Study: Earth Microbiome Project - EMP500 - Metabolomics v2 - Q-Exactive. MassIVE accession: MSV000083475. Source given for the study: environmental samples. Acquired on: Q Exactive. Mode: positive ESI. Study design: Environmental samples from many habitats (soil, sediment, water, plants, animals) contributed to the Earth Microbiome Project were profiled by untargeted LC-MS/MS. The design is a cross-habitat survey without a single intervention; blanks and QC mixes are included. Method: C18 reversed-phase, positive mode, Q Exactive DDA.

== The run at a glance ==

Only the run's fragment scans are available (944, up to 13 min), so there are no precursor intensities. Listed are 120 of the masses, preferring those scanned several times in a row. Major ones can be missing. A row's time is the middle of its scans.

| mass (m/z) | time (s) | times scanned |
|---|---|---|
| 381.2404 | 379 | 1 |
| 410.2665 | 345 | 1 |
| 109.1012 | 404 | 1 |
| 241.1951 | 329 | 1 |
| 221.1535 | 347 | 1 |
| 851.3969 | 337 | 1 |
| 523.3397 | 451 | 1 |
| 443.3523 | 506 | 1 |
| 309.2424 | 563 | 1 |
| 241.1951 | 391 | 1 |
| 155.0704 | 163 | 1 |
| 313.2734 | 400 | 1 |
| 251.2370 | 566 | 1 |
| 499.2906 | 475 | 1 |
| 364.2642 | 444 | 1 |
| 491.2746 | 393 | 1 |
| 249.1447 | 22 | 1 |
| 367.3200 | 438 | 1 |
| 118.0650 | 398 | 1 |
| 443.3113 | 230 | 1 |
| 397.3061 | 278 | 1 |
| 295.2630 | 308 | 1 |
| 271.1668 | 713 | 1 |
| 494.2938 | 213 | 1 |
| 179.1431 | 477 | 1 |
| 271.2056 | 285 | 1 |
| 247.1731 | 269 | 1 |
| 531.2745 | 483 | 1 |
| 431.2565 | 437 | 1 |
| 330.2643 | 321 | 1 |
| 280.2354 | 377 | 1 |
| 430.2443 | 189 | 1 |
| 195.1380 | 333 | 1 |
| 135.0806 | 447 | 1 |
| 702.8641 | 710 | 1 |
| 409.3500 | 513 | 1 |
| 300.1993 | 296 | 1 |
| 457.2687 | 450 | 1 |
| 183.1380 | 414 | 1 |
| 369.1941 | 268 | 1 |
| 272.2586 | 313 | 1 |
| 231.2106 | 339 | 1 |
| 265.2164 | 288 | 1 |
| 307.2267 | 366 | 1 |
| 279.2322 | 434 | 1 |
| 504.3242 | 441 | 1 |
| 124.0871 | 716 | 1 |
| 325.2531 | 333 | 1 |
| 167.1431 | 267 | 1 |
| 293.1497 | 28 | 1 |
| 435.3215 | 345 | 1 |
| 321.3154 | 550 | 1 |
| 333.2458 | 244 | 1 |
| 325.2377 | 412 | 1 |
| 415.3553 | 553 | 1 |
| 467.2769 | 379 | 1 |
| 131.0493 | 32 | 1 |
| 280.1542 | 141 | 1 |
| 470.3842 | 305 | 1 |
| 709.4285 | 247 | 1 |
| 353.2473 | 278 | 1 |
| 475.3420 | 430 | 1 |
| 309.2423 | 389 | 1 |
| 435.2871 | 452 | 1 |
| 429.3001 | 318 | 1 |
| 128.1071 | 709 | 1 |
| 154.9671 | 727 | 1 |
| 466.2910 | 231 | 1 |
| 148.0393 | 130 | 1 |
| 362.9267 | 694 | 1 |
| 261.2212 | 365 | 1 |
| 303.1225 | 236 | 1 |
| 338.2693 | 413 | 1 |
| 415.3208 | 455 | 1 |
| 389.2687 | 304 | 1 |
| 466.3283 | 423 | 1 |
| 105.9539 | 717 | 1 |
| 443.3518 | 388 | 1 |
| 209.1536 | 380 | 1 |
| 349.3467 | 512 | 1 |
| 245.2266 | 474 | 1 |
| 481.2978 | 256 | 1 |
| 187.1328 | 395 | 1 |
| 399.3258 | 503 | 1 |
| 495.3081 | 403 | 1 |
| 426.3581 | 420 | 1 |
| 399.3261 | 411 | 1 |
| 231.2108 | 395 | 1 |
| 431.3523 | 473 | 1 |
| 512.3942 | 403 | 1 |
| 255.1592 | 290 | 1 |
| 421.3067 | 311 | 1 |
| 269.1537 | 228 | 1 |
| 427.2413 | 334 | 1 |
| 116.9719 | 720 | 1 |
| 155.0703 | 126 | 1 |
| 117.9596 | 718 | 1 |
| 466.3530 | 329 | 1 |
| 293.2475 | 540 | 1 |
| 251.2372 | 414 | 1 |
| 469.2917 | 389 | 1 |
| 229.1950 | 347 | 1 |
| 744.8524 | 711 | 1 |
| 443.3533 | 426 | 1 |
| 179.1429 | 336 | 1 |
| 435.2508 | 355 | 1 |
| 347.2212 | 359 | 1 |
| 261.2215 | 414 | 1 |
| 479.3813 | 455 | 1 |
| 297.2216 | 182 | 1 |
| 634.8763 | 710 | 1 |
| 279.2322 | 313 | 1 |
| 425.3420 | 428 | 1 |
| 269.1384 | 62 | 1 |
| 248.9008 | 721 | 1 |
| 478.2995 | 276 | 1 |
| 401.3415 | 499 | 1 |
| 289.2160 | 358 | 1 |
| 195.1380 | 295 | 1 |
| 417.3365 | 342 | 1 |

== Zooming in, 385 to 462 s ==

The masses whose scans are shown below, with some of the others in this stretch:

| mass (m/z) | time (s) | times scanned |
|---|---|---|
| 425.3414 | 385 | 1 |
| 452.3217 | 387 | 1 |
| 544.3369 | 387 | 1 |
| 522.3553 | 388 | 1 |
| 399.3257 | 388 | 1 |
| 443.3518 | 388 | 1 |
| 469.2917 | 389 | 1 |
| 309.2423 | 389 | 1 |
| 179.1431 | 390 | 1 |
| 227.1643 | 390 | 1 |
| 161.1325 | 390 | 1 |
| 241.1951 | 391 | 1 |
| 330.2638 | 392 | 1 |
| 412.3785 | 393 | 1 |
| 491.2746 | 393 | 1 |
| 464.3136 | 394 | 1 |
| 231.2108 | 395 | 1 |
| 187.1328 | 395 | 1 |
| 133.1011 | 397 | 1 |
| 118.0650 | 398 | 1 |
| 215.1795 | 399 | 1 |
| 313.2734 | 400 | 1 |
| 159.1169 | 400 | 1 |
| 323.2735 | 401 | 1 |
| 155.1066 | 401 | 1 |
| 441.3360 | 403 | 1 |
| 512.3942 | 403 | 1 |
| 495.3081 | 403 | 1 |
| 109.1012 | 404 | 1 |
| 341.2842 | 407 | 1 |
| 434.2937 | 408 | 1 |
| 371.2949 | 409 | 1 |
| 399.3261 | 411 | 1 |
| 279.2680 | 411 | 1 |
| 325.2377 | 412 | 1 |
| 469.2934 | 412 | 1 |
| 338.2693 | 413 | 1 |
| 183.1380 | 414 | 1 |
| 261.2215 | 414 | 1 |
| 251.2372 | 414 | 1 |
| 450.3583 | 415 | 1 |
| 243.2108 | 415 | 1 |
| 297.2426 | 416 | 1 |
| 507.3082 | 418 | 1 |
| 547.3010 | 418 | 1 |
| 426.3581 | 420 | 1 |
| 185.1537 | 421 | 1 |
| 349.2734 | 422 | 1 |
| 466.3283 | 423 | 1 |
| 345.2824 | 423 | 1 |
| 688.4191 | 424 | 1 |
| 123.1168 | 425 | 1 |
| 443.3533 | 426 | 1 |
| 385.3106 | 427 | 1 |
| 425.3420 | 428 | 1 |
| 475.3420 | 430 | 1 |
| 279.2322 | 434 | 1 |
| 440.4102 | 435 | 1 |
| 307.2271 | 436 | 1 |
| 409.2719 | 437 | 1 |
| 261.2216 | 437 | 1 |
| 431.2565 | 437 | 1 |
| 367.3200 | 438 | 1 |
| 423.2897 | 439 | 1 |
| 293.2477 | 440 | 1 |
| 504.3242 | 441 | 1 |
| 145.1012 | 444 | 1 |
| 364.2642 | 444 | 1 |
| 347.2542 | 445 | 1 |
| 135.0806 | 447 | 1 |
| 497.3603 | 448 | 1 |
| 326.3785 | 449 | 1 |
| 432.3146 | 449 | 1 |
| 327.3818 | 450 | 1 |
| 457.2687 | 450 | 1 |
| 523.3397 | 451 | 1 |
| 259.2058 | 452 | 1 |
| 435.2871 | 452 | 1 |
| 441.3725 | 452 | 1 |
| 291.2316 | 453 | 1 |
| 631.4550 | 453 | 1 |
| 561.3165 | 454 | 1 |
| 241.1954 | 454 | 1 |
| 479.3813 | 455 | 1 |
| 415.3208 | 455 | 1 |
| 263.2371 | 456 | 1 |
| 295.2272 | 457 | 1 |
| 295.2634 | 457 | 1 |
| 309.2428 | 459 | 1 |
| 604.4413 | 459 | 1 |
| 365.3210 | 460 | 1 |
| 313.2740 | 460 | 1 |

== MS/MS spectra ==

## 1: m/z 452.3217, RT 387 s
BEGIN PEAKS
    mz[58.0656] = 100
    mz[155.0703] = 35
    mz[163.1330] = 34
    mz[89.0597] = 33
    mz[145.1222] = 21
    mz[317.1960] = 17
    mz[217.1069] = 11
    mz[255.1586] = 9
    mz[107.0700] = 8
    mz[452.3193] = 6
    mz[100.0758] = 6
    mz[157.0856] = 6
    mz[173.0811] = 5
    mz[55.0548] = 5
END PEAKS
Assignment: Ion formula C22H46NO8+; adduct and structure open. (p = 0.94).
Assigned peaks: 452.3193 = precursor; 217.1069 = C10H17O5+; 173.0811 = C8H13O4+; 163.1330 = C8H19O3+; 157.0856 = C8H13O3+; 155.0703 = C8H11O3+; 145.1222 = C8H17O2+; 107.0700 = C4H11O3+; 89.0597 = C4H9O2+; 55.0548 = C4H7+

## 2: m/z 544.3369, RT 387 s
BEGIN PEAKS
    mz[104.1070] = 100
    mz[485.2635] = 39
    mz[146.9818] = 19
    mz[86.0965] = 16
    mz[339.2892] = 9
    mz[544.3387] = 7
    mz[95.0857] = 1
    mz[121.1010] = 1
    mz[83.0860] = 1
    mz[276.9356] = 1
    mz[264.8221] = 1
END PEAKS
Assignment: [M+Na]+ of LPC 18:1, C26H52NO7P; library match, given at the level the spectrum supports. (lysophosphatidylcholine).
Assigned peaks: 544.3387 = precursor; 485.2635 = C23H43NaO7P+ loss of C3H9N; 339.2892 = C21H39O3+; 146.9818 = C2H5NaO4P+; 104.1070 = C5H14NO+; 95.0857 = C7H11+; 86.0965 = C5H12N+; 83.0860 = C6H11+

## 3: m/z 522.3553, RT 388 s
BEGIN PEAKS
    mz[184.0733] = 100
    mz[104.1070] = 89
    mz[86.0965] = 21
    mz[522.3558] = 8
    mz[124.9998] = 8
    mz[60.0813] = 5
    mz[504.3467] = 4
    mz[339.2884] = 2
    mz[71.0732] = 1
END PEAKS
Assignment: Appears at about the same time as scan 2, and the two masses fit one molecule, C26H52NO7P, as [M+Na]+ there and [M+H]+ here. Fragments are those of a lysophosphatidylcholine. Mass fits LPC 18:1, C26H52NO7P, as [M+H]+. Double-bond position and branching are not determined.
Assigned peaks: 522.3558 = precursor; 184.0733 = C5H15NO4P+; 124.9998 = C2H6O4P+; 104.1070 = C5H14NO+; 86.0965 = C5H12N+; 60.0813 = C3H10N+

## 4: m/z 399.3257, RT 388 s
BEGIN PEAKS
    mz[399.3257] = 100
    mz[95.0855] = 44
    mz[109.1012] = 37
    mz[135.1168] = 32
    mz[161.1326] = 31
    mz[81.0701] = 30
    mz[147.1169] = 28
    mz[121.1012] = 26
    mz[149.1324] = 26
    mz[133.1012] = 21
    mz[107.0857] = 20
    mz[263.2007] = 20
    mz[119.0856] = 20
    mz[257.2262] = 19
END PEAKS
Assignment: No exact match. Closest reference: ChenoDeoxyCholic acid, CC(CCC(=O)O)C1CCC2C3C(O)CC4CC(O)CCC4(C)C3CCC12C ([M+H-2H2O]+ 357.2788), shifted by +42.0470 (+C3H6). 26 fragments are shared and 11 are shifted. That gives C27H43O2+. The scaffold is a hypothesis.
Assigned peaks: 399.3257 = precursor; 263.2007 = C17H27O2+; 257.2262 = C19H29+; 161.1326 = C12H17+; 149.1324 = C11H17+; 147.1169 = C11H15+; 135.1168 = C10H15+; 133.1012 = C10H13+; 119.0856 = C9H11+; 109.1012 = C8H13+; 107.0857 = C8H11+; 95.0855 = C7H11+; 81.0701 = C6H9+

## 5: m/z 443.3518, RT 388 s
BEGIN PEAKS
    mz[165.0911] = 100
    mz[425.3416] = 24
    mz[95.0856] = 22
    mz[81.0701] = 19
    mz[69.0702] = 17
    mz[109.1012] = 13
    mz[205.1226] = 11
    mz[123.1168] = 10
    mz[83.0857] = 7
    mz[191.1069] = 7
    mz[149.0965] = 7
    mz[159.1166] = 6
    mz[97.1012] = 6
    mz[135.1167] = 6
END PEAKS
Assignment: Ion formula C29H47O3+; adduct and structure open. (p = 1.00). Likely class: Prenol lipids.
Structure candidates, most likely first: 13'-carboxy-alpha-tocopherol, Cc1c(C)c2c(c(C)c1O)CCC(C)(CCCC(C)CCCC(C)CCCC(C)C(=O)O)O2 as [M+H-H2O]+: 0.17; CC(C)=CCCC(C)=CCCC(C)=CCCC(C)(O)CCc1c(C)c(O)c(C)c(C)c1O as [M+H]+: 0.06; CC(C=O)=CCCC(C)CCCC(C)CCCC1(C)CCc2c(C)c(O)c(C)c(C)c2O1 as [M+H]+ (in silico): 0.04; something else: 0.73
Assigned peaks: 425.3416 = C29H45O2+ loss of H2O; 205.1226 = C13H17O2+; 191.1069 = C12H15O2+; 165.0911 = C10H13O2+; 159.1166 = C12H15+; 149.0965 = C10H13O+; 135.1167 = C10H15+; 123.1168 = C9H15+; 109.1012 = C8H13+; 97.1012 = C7H13+; 95.0856 = C7H11+; 83.0857 = C6H11+; 81.0701 = C6H9+; 69.0702 = C5H9+

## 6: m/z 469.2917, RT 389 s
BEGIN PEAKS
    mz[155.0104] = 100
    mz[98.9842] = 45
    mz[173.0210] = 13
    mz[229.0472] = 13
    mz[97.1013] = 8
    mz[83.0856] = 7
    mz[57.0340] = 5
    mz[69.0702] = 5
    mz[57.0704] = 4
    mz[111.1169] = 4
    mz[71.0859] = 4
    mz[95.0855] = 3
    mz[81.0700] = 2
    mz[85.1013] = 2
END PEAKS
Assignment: Lipid LPG O-16:1 (C22H45O8P, [M+H]+); chains and positions are not fixed. (p = 0.93).
Assigned peaks: 229.0472 = C6H14O7P+; 173.0210 = C3H10O6P+; 155.0104 = C3H8O5P+; 111.1169 = C8H15+; 98.9842 = H4O4P+; 97.1013 = C7H13+; 83.0856 = C6H11+; 69.0702 = C5H9+; 57.0704 = C4H9+; 57.0340 = C3H5O+

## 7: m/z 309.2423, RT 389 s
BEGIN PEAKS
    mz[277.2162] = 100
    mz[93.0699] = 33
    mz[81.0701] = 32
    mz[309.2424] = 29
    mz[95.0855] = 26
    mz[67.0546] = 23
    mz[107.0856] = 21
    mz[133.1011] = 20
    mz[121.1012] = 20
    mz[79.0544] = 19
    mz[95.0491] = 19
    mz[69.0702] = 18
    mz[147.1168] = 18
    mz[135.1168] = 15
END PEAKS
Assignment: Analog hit: FA 18:3;O | [M+H]+ | delta +14.0157 | +CH2. 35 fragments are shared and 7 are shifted. That gives C19H32O3 ([M+H]+). Probably one more CH2 (methylated form or homolog); the site is not known. The formula is firmer than the structure.
Assigned peaks: 309.2424 = precursor; 277.2162 = C18H29O2+ loss of CH4O; 147.1168 = C11H15+; 135.1168 = C10H15+; 133.1011 = C10H13+; 107.0856 = C8H11+; 95.0855 = C7H11+; 95.0491 = C6H7O+; 93.0699 = C7H9+; 81.0701 = C6H9+; 79.0544 = C6H7+; 69.0702 = C5H9+; 67.0546 = C5H7+

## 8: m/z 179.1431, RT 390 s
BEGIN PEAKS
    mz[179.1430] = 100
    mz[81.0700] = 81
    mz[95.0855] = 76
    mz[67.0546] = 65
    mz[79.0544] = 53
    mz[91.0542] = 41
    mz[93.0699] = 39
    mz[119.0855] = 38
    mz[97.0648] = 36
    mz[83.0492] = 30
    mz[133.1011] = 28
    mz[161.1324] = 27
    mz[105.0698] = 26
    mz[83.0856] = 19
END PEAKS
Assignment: Ion formula C12H19O+; adduct and structure open. (p = 1.00).
Assigned peaks: 179.1430 = precursor; 161.1324 = C12H17+ loss of H2O; 133.1011 = C10H13+ loss of C2H6O; 119.0855 = C9H11+ loss of C3H8O; 105.0698 = C8H9+ loss of C4H10O; 97.0648 = C6H9O+ loss of C6H10; 95.0855 = C7H11+ loss of C5H8O; 93.0699 = C7H9+ loss of C5H10O; 91.0542 = C7H7+ loss of C5H12O; 83.0856 = C6H11+ loss of C6H8O; 83.0492 = C5H7O+ loss of C7H12; 81.0700 = C6H9+ loss of C6H10O; 79.0544 = C6H7+; 67.0546 = C5H7+

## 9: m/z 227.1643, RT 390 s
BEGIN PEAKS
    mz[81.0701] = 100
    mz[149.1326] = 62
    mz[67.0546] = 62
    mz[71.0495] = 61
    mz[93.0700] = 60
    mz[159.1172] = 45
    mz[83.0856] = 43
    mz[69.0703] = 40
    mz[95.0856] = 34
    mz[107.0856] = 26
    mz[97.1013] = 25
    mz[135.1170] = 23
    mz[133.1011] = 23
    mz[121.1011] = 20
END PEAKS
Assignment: Likely formula C13H22O3 ([M+H]+, ion C13H23O3+). (p = 0.78). Likely class: Fatty Acyls.
Assigned peaks: 159.1172 = C12H15+; 149.1326 = C11H17+ loss of C2H6O3; 135.1170 = C10H15+ loss of C3H8O3; 133.1011 = C10H13+; 107.0856 = C8H11+; 97.1013 = C7H13+; 95.0856 = C7H11+; 93.0700 = C7H9+; 83.0856 = C6H11+; 81.0701 = C6H9+; 71.0495 = C4H7O+; 69.0703 = C5H9+; 67.0546 = C5H7+

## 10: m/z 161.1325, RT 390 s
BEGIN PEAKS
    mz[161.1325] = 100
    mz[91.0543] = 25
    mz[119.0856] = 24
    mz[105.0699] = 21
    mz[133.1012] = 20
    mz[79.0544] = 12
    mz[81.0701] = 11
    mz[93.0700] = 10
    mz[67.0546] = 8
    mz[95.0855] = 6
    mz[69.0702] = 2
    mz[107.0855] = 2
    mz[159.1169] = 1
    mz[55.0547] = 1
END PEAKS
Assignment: Ion formula C12H17+; adduct and structure open. (p = 0.99).
Assigned peaks: 161.1325 = precursor; 133.1012 = C10H13+ loss of C2H4; 119.0856 = C9H11+ loss of C3H6; 107.0855 = C8H11+ loss of C4H6; 105.0699 = C8H9+ loss of C4H8; 95.0855 = C7H11+ loss of C5H6; 93.0700 = C7H9+ loss of C5H8; 91.0543 = C7H7+ loss of C5H10; 81.0701 = C6H9+ loss of C6H8; 79.0544 = C6H7+ loss of C6H10; 69.0702 = C5H9+ loss of C7H8; 67.0546 = C5H7+ loss of C7H10; 55.0547 = C4H7+

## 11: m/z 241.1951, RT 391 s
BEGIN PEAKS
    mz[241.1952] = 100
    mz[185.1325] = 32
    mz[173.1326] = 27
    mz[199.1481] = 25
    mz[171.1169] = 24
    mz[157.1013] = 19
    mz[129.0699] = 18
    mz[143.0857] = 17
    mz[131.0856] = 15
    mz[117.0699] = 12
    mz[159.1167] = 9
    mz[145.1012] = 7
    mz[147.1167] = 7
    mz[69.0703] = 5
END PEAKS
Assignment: Ion formula C18H25+; adduct and structure open. (p = 0.99).
Assigned peaks: 241.1952 = precursor; 199.1481 = C15H19+ loss of C3H6; 185.1325 = C14H17+ loss of C4H8; 173.1326 = C13H17+ loss of C5H8; 171.1169 = C13H15+ loss of C5H10; 159.1167 = C12H15+ loss of C6H10; 157.1013 = C12H13+ loss of C6H12; 147.1167 = C11H15+ loss of C7H10; 145.1012 = C11H13+ loss of C7H12; 143.0857 = C11H11+ loss of C7H14; 131.0856 = C10H11+; 129.0699 = C10H9+; 117.0699 = C9H9+; 69.0703 = C5H9+

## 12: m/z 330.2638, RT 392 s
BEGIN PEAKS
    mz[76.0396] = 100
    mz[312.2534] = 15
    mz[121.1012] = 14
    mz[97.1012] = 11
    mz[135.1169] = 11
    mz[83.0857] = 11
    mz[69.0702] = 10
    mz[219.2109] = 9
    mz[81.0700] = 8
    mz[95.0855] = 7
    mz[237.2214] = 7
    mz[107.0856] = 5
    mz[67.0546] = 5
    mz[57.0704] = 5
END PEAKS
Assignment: Putatively 3-hydroxyhexadecanoyl glycine (C18H35NO4, [M+H]+): CCCCCCCCCCCCCC(O)CC(=O)NCC(=O)O Chain, branch and double-bond positions are not determined. Class: Carboxylic acids and derivatives.
Assigned peaks: 312.2534 = C18H34NO3+ loss of H2O; 237.2214 = C16H29O+ loss of C2H7NO3; 219.2109 = C16H27+; 135.1169 = C10H15+; 107.0856 = C8H11+; 97.1012 = C7H13+; 95.0855 = C7H11+; 83.0857 = C6H11+; 81.0700 = C6H9+; 76.0396 = C2H6NO2+; 69.0702 = C5H9+; 67.0546 = C5H7+; 57.0704 = C4H9+

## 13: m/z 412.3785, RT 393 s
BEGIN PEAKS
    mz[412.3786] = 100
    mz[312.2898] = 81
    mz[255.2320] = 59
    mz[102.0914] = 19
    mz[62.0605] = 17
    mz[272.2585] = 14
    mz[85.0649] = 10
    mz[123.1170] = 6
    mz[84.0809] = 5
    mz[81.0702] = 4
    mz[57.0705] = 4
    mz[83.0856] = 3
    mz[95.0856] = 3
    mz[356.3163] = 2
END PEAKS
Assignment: Likely formula C25H49NO3 ([M+H]+, ion C25H50NO3+). (p = 0.90). Likely class: Fatty Acyls.
Structure candidates for C25H49NO3 [M+H]+, most likely first: CCCCCCCCCCCCCC(=O)OCCN1C(C)(C)CC(O)CC1(C)C (in silico): 0.18; something else: 0.82
Assigned peaks: 412.3786 = precursor; 312.2898 = C19H38NO2+; 272.2585 = C16H34NO2+; 255.2320 = C16H31O2+; 123.1170 = C9H15+; 102.0914 = C5H12NO+; 85.0649 = C5H9O+; 84.0809 = C5H10N+; 81.0702 = C6H9+; 62.0605 = C2H8NO+; 57.0705 = C4H9+

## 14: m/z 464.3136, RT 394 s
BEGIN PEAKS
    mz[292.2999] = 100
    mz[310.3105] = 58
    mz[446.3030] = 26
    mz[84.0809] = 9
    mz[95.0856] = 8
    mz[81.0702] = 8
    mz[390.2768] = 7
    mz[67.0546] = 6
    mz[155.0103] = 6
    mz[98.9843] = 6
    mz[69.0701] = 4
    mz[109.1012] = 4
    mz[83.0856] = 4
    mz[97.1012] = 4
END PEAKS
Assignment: Likely formula C23H46NO6P ([M+H]+, ion C23H47NO6P+). (p = 0.97). Likely class: Glycerophospholipids.
Structure candidates for C23H46NO6P [M+H]+, most likely first: CCCCCC=CCC=CCCCCCCCCNCCOP(=O)(O)OCC(O)CO (in silico): 0.13; something else: 0.87
Assigned peaks: 446.3030 = C23H45NO5P+ loss of H2O; 390.2768 = C20H41NO4P+ loss of C3H6O2; 310.3105 = C20H40NO+; 292.2999 = C20H38N+; 155.0103 = C3H8O5P+; 109.1012 = C8H13+; 98.9843 = H4O4P+; 95.0856 = C7H11+; 84.0809 = C5H10N+; 83.0856 = C6H11+; 81.0702 = C6H9+; 69.0701 = C5H9+; 67.0546 = C5H7+

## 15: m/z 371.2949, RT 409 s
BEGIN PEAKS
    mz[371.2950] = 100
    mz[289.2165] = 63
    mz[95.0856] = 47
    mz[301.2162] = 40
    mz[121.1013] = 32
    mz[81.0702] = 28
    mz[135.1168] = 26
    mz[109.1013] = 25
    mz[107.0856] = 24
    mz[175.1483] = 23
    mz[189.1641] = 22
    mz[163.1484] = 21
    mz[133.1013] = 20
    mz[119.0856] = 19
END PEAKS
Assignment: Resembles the [M+H-2H2O]+ spectrum of ChenoDeoxyCholic acid (CC(CCC(=O)O)C1CCC2C3C(O)CC4CC(O)CCC4(C)C3CCC12C, m/z 357.2788); the precursor differs by +CH2. 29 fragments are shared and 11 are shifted. Ion formula C25H39O2+. Likely change: one more CH2 (methylated form or homolog). The formula is firmer than the structure.
Assigned peaks: 371.2950 = precursor; 301.2162 = C20H29O2+ loss of C5H10; 289.2165 = C19H29O2+ loss of C6H10; 189.1641 = C14H21+; 175.1483 = C13H19+; 163.1484 = C12H19+; 135.1168 = C10H15+; 133.1013 = C10H13+; 119.0856 = C9H11+; 109.1013 = C8H13+; 107.0856 = C8H11+; 95.0856 = C7H11+; 81.0702 = C6H9+

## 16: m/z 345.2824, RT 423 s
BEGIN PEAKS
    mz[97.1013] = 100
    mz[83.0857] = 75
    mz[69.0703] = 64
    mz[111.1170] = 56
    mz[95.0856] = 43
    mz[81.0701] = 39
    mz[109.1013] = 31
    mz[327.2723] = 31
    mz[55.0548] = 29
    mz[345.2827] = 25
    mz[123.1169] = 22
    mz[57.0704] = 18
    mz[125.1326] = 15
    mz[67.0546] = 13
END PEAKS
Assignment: Best formula C20H40O2S as [M+H]+; not identified further.
Assigned peaks: 345.2827 = precursor; 327.2723 = C20H39OS+ loss of H2O; 125.1326 = C9H17+; 123.1169 = C9H15+; 111.1170 = C8H15+; 109.1013 = C8H13+; 97.1013 = C7H13+; 95.0856 = C7H11+; 83.0857 = C6H11+; 81.0701 = C6H9+; 69.0703 = C5H9+; 67.0546 = C5H7+; 57.0704 = C4H9+; 55.0548 = C4H7+

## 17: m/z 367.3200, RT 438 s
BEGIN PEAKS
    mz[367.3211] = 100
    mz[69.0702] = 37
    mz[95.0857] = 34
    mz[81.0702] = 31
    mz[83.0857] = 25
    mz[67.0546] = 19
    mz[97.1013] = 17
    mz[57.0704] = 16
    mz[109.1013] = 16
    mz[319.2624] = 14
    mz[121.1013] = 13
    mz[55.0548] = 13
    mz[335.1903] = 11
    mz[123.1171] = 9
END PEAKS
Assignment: Lipid MG 20:1 (C23H44O4, [M+H-H2O]+); chains and positions are not fixed. (p = 0.90).
Assigned peaks: 367.3211 = precursor; 319.2624 = C21H35O2+; 123.1171 = C9H15+; 109.1013 = C8H13+; 97.1013 = C7H13+; 95.0857 = C7H11+; 83.0857 = C6H11+; 81.0702 = C6H9+; 69.0702 = C5H9+; 67.0546 = C5H7+; 57.0704 = C4H9+; 55.0548 = C4H7+

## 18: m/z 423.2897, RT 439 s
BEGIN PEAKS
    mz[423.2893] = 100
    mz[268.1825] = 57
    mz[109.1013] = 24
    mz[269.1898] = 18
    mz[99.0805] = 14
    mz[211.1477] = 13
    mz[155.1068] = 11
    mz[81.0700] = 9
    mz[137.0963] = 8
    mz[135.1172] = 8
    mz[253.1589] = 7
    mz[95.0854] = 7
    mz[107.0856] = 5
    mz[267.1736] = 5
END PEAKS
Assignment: Ion formula C28H39O3+; adduct and structure open. (p = 0.93). Likely class: Steroids and steroid derivatives.
Assigned peaks: 423.2893 = precursor; 269.1898 = C19H25O+; 268.1825 = C19H24O+•; 267.1736 = C19H23O+; 253.1589 = C18H21O+; 211.1477 = C16H19+; 155.1068 = C9H15O2+; 137.0963 = C9H13O+; 135.1172 = C10H15+; 109.1013 = C8H13+; 107.0856 = C8H11+; 99.0805 = C6H11O+; 95.0854 = C7H11+; 81.0700 = C6H9+

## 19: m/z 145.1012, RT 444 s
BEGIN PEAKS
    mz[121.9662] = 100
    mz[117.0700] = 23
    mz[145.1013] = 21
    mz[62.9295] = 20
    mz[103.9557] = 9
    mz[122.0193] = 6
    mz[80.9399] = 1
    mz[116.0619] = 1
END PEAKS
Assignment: Ion formula C11H13+; adduct and structure open. A better scan would help confirm this. Some main peaks are unassigned, so the spectrum may be mixed.

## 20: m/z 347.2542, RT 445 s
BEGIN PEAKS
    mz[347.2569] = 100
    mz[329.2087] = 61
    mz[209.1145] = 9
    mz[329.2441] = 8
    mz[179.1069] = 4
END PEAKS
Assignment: Tentative composition C20H36NaO3+. This ion alone may not settle the call.

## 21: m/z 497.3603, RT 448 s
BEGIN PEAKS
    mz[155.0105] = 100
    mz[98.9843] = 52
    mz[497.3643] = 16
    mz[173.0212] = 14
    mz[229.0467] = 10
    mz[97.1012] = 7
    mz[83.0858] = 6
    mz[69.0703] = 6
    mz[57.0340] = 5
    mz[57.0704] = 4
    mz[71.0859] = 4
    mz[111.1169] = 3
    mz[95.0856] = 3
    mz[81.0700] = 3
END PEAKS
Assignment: Ion formula C30H50NaO4+; adduct and structure open. This ion alone may not settle the call. (p = 0.95).
Assigned peaks: 497.3643 = precursor; 229.0467 = C11H10NaO4+; 173.0212 = C8H6NaO3+; 97.1012 = C7H13+; 83.0858 = C6H11+; 69.0703 = C5H9+; 57.0704 = C4H9+; 57.0340 = C3H5O+

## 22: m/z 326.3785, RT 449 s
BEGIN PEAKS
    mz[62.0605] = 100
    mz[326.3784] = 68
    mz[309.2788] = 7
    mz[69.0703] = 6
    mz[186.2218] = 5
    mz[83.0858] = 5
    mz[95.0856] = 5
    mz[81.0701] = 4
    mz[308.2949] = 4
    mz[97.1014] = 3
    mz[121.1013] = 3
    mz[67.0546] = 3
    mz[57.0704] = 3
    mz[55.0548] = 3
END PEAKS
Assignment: Ion formula C22H48N+; adduct and structure open. A better scan would help confirm this. Some main peaks are unassigned, so the spectrum may be mixed.

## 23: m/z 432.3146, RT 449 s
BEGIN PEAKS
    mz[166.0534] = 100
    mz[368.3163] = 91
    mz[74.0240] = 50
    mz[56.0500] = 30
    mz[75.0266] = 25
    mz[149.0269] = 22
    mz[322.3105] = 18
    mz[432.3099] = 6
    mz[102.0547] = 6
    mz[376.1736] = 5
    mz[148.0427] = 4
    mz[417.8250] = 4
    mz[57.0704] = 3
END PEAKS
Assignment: Likely formula C23H45NO4S ([M+H]+, ion C23H46NO4S+). (p = 0.99). Likely class: Carboxylic acids and derivatives.
Structure candidates for C23H45NO4S [M+H]+, most likely first: 4-methylsulfinyl-2-(octadecanoylamino)butanoic acid, CCCCCCCCCCCCCCCCCC(=O)NC(CCS(C)=O)C(=O)O (in silico): 0.17; something else: 0.83
Assigned peaks: 432.3099 = precursor; 368.3163 = C22H42NO3+ loss of CH4OS; 322.3105 = C21H40NO+; 166.0534 = C5H12NO3S+; 149.0269 = C5H9O3S+; 102.0547 = C4H8NO2+; 74.0240 = C2H4NO2+; 56.0500 = C3H6N+

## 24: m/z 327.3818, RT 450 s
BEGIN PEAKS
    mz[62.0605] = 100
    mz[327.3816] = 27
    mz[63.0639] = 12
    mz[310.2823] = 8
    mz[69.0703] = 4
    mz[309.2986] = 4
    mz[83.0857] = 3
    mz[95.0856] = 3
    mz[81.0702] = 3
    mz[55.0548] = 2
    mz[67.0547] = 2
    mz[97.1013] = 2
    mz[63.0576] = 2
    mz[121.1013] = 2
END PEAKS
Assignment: Tentative composition C22H48N+. The selected precursor is its M+1 isotope peak.

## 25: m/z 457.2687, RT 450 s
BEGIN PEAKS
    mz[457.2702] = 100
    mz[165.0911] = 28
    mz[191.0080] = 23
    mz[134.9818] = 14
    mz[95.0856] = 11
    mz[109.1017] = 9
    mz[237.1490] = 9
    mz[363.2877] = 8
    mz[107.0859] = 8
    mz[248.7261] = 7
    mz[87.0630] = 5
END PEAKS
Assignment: Likely formula C22H43O6P ([M+Na]+, ion C22H43NaO6P+). (p = 0.83).
Structure candidates for C22H43O6P [M+Na]+, most likely first: CCCCCCCCCCCCCCCCCC(=O)OCC1COP(=O)(OC)O1 (in silico): 0.10; CCCCCCCCC=CCCCCCCCC1OCC(COP(=O)(O)OC)O1 (in silico): 0.05; something else: 0.85
Assigned peaks: 457.2702 = precursor; 363.2877 = C21H40NaO3+ loss of CH3O3P; 237.1490 = C14H21O3+; 191.0080 = C4H9NaO5P+; 165.0911 = C10H13O2+; 134.9818 = CH5NaO4P+; 109.1017 = C8H13+; 107.0859 = C8H11+; 95.0856 = C7H11+

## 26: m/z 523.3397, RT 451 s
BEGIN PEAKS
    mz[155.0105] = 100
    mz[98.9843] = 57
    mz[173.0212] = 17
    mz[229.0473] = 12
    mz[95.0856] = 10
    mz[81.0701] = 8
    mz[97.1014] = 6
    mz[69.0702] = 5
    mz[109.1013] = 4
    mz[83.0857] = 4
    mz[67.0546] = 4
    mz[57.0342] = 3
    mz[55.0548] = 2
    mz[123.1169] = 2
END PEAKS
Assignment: Tentative composition C26H52O8P+. (p = 0.74). Likely class: Glycerophospholipids.
Assigned peaks: 229.0473 = C6H14O7P+; 173.0212 = C3H10O6P+; 155.0105 = C3H8O5P+; 109.1013 = C8H13+; 98.9843 = H4O4P+; 97.1014 = C7H13+; 95.0856 = C7H11+; 81.0701 = C6H9+; 69.0702 = C5H9+

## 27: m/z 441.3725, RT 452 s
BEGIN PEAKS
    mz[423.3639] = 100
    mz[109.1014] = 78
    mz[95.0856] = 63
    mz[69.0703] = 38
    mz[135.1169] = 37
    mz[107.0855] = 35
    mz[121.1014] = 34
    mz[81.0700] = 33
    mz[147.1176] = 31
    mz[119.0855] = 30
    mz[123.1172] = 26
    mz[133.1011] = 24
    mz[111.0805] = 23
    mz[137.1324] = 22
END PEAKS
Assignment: Likely formula C30H48O2 ([M+H]+, ion C30H49O2+). (p = 0.82). Likely class: Steroids and steroid derivatives.
Assigned peaks: 147.1176 = C11H15+; 137.1324 = C10H17+; 135.1169 = C10H15+; 133.1011 = C10H13+; 123.1172 = C9H15+; 119.0855 = C9H11+; 111.0805 = C7H11O+; 109.1014 = C8H13+; 107.0855 = C8H11+; 95.0856 = C7H11+; 81.0700 = C6H9+; 69.0703 = C5H9+

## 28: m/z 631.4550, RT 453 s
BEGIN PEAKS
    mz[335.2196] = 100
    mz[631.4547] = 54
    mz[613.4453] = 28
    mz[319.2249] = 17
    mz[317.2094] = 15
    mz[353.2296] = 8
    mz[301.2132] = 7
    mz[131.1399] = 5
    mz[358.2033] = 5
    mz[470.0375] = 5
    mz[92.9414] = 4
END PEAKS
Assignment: Likely formula C36H64O7 ([M+Na]+, ion C36H64NaO7+). (p = 0.86). Likely class: Fatty Acyls.
Assigned peaks: 631.4547 = precursor; 613.4453 = C36H62NaO6+ loss of H2O; 353.2296 = C18H34NaO5+; 335.2196 = C18H32NaO4+; 319.2249 = C18H32NaO3+; 317.2094 = C18H30NaO3+; 301.2132 = C18H30NaO2+

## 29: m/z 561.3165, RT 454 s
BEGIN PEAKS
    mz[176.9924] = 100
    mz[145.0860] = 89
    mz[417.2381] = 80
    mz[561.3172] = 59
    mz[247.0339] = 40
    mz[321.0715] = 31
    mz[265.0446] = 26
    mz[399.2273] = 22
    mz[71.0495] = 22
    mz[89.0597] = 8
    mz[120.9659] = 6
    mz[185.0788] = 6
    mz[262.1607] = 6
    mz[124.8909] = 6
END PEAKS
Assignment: Tentative composition C26H51NaO9P+.
Assigned peaks: 561.3172 = precursor; 417.2381 = C19H39NaO6P+; 399.2273 = C19H37NaO5P+; 321.0715 = C10H19NaO8P+; 265.0446 = C7H15NaO7P+; 247.0339 = C7H13NaO6P+; 185.0788 = C7H14NaO4+; 176.9924 = C3H7NaO5P+; 145.0860 = C7H13O3+; 89.0597 = C4H9O2+; 71.0495 = C4H7O+

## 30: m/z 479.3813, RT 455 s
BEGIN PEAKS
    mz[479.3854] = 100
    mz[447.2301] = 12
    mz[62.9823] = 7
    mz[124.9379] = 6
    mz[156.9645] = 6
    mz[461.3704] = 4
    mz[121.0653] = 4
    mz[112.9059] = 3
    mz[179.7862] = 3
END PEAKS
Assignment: Precursor loses H2O to 461.3704. Fragments with one fitting formula: 121.0653 C8H9O+.

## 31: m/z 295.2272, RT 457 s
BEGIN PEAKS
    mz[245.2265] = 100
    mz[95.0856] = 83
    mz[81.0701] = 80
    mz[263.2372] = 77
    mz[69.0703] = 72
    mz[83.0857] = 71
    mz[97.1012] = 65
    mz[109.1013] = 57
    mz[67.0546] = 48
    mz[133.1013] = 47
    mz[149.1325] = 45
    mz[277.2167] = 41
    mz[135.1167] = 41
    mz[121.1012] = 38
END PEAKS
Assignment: Ion formula C18H31O3+; adduct and structure open. (p = 0.99).
Assigned peaks: 277.2167 = C18H29O2+ loss of H2O; 149.1325 = C11H17+; 135.1167 = C10H15+; 133.1013 = C10H13+; 109.1013 = C8H13+; 97.1012 = C7H13+; 95.0856 = C7H11+; 83.0857 = C6H11+; 81.0701 = C6H9+; 69.0703 = C5H9+; 67.0546 = C5H7+

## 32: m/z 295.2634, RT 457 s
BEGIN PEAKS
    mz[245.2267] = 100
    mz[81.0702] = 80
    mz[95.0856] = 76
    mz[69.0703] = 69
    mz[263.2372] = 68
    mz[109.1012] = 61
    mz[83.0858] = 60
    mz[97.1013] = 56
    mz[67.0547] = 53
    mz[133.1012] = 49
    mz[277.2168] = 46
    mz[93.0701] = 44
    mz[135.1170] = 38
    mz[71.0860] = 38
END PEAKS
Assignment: A weak lead: FA 18:1;O methyl ester, C19H36O3, [M+H-H2O]+. (p = 0.66).
Assigned peaks: 263.2372 = C18H31O+ loss of CH4O; 245.2267 = C18H29+; 135.1170 = C10H15+; 133.1012 = C10H13+; 109.1012 = C8H13+; 97.1013 = C7H13+; 95.0856 = C7H11+; 93.0701 = C7H9+; 83.0858 = C6H11+; 81.0702 = C6H9+; 71.0860 = C5H11+; 69.0703 = C5H9+; 67.0547 = C5H7+

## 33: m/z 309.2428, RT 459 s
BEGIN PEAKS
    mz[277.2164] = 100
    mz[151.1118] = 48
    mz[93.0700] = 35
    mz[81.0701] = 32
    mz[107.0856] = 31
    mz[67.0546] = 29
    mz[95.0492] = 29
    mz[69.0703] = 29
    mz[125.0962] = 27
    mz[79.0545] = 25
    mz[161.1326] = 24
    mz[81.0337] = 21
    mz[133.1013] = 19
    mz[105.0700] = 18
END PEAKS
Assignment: Probably FA 18:3;O methyl ester, C19H32O3, as [M+H]+. (p = 0.75).
Assigned peaks: 277.2164 = C18H29O2+ loss of CH4O; 161.1326 = C12H17+; 151.1118 = C10H15O+; 133.1013 = C10H13+; 125.0962 = C8H13O+; 107.0856 = C8H11+; 105.0700 = C8H9+; 95.0492 = C6H7O+; 93.0700 = C7H9+; 81.0701 = C6H9+; 81.0337 = C5H5O+; 79.0545 = C6H7+; 69.0703 = C5H9+; 67.0546 = C5H7+

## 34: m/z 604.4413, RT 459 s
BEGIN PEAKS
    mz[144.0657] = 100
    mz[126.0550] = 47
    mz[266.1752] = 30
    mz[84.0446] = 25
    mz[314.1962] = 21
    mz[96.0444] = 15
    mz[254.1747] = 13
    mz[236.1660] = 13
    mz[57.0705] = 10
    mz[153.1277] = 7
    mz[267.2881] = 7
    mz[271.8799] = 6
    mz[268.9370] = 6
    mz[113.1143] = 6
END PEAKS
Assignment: Tentative composition C32H62NO9+. (p = 0.71).
Assigned peaks: 314.1962 = C16H28NO5+; 266.1752 = C15H24NO3+; 254.1747 = C14H24NO3+; 153.1277 = C10H17O+; 144.0657 = C6H10NO3+; 126.0550 = C6H8NO2+; 96.0444 = C5H6NO+; 84.0446 = C4H6NO+; 57.0705 = C4H9+

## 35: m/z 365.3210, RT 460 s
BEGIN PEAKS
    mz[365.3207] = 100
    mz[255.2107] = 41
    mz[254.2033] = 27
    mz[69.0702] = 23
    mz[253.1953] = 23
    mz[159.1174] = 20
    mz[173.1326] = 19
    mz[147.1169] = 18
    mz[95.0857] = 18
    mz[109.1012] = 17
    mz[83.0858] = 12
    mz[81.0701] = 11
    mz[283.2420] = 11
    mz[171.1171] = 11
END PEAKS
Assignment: Tentative composition C27H41+. (p = 0.82).
Structure candidates for C27H44O2 [M+H-2H2O]+, most likely first: CC(C)CC=CC(C)C1C(O)CC2C3CC=C4CC(O)CCC4(C)C3CCC21C: 0.20; CC(C)=CCC(O)C(C)C1CCC2C3CC=C4CC(O)CCC4(C)C3CCC12C: 0.05; CC(C)CC=CC(C)C1CCC2=C3C(O)CC4CC(O)CCC4(C)C3CCC21C: 0.04; CC(C)CC=CC(C)(O)C1CCC2C3CC=C4CC(O)CCC4(C)C3CCC21C: 0.04; CC(C)=CCCC(C)C1(O)CCC2C3CC=C4CC(O)CCC4(C)C3CCC21C: 0.03; something else: 0.64
Assigned peaks: 365.3207 = precursor; 283.2420 = C21H31+ loss of C6H10; 255.2107 = C19H27+; 254.2033 = C19H26+•; 253.1953 = C19H25+; 173.1326 = C13H17+; 171.1171 = C13H15+; 159.1174 = C12H15+; 147.1169 = C11H15+; 109.1012 = C8H13+; 95.0857 = C7H11+; 83.0858 = C6H11+; 81.0701 = C6H9+; 69.0702 = C5H9+

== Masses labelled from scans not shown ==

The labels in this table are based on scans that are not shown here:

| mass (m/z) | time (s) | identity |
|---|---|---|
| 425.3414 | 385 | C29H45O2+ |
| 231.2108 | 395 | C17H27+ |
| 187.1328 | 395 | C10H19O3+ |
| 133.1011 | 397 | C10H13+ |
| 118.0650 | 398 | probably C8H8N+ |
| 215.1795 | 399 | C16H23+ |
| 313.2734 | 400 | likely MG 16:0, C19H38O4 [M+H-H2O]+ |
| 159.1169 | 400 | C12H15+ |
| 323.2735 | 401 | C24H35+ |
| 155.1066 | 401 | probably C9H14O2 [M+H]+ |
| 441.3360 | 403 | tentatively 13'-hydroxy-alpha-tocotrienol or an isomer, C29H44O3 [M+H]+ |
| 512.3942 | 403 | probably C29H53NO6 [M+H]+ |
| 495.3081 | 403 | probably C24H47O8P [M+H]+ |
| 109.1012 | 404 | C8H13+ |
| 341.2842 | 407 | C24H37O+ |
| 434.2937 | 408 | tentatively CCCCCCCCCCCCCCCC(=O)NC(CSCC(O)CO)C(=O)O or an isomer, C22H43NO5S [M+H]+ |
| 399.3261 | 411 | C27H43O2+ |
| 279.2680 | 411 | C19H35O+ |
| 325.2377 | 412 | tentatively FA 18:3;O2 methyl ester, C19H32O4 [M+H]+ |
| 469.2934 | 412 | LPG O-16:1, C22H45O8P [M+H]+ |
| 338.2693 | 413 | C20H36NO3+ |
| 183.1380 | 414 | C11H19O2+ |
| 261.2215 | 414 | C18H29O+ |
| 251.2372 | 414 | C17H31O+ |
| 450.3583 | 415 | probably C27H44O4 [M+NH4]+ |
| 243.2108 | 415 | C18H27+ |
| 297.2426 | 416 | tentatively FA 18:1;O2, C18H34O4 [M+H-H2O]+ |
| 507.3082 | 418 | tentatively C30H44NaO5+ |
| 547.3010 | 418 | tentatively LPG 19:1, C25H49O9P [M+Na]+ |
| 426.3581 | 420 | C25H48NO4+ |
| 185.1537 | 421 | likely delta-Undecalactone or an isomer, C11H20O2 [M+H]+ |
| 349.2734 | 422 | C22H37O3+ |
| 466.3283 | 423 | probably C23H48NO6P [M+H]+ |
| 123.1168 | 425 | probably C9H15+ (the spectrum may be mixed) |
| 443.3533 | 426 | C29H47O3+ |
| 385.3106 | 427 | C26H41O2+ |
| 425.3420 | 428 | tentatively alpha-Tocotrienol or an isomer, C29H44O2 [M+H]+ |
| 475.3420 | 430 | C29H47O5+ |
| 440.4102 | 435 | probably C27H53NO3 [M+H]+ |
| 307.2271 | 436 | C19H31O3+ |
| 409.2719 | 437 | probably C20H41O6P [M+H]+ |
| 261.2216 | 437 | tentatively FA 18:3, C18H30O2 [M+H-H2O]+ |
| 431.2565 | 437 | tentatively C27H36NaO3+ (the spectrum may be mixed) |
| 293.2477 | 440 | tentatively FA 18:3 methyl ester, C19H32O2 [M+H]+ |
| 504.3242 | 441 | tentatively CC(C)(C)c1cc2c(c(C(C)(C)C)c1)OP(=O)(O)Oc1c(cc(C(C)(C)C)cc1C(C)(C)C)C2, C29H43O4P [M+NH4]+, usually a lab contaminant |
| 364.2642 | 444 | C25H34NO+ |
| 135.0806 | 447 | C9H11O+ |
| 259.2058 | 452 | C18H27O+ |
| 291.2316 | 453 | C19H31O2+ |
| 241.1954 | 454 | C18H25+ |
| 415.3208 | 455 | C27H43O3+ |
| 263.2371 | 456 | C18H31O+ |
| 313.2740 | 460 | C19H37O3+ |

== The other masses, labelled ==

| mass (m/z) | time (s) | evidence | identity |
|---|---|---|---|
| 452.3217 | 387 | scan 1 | C22H46NO8+ |
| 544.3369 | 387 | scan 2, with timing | probably [M+Na]+ of the molecule that gives 522.3553 (LPC 18:1) |
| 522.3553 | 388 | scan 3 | LPC 18:1, C26H52NO7P [M+H]+ |
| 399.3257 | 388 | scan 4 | C27H43O2+ |
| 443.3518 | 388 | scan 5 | C29H47O3+ |
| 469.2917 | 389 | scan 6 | LPG O-16:1, C22H45O8P [M+H]+ |
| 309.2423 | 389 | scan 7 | probably C19H32O3 [M+H]+ |
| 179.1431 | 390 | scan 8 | C12H19O+ |
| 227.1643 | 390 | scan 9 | probably C13H22O3 [M+H]+ |
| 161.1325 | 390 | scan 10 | C12H17+ |
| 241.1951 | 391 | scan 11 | C18H25+ |
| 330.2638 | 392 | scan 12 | putatively 3-hydroxyhexadecanoyl glycine or an isomer, C18H35NO4 [M+H]+ |
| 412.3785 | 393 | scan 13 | probably C25H49NO3 [M+H]+ |
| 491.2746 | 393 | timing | probably [M+Na]+ of the molecule that gives 469.2917 (LPG O-16:1) |
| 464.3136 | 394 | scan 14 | probably C23H46NO6P [M+H]+ |
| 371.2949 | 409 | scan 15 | C25H39O2+ |
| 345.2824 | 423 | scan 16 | probably C20H40O2S [M+H]+ |
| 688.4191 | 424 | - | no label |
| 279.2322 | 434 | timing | probably [M+H]+ of the molecule that gives 261.2216 (tentatively FA 18:3) |
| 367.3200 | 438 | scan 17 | MG 20:1, C23H44O4 [M+H-H2O]+ |
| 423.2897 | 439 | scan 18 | C28H39O3+ |
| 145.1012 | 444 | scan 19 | probably C11H13+ (the spectrum may be mixed) |
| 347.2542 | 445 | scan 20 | tentatively C20H36NaO3+ |
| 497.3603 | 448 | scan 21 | probably C30H50NaO4+ |
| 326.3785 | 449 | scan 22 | probably C22H48N+ (the spectrum may be mixed) |
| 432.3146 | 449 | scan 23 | probably C23H45NO4S [M+H]+ |
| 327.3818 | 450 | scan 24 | perhaps an isotope peak of C22H48N+ |
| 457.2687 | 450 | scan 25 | probably C22H43O6P [M+Na]+ |
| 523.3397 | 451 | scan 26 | tentatively C26H52O8P+ |
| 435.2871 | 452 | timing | probably [M+H]+ of the molecule that gives 457.2687 (C22H43O6P) |
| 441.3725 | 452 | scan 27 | probably C30H48O2 [M+H]+ |
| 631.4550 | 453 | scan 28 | probably C36H64O7 [M+Na]+ |
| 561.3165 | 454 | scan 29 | tentatively C26H51NaO9P+ |
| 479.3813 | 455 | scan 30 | no label |
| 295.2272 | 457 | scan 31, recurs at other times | C18H31O3+ (perhaps background, or a peak's tail) |
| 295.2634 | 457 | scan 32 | tentatively FA 18:1;O methyl ester, C19H36O3 [M+H-H2O]+ |
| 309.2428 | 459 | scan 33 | likely FA 18:3;O methyl ester, C19H32O3 [M+H]+ |
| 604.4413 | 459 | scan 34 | tentatively C32H62NO9+ |
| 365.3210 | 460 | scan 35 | tentatively C27H41+ |

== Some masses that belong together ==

- At 388 s, 2 masses probably come from one molecule, LPC 18:1 (C26H52NO7P): 522.3553 [M+H]+ and 544.3369 [M+Na]+.
- At 389 s, 2 masses probably come from one molecule, LPG O-16:1 (C22H45O8P): 469.2917 [M+H]+ and 491.2746 [M+Na]+.
- At 437 s, 2 masses probably come from one molecule, tentatively FA 18:3 (C18H30O2): 261.2216 [M+H-H2O]+ and 279.2322 [M+H]+.
- At 450 s, 2 masses probably come from one molecule, C22H43O6P: 457.2687 [M+Na]+ and 435.2871 [M+H]+.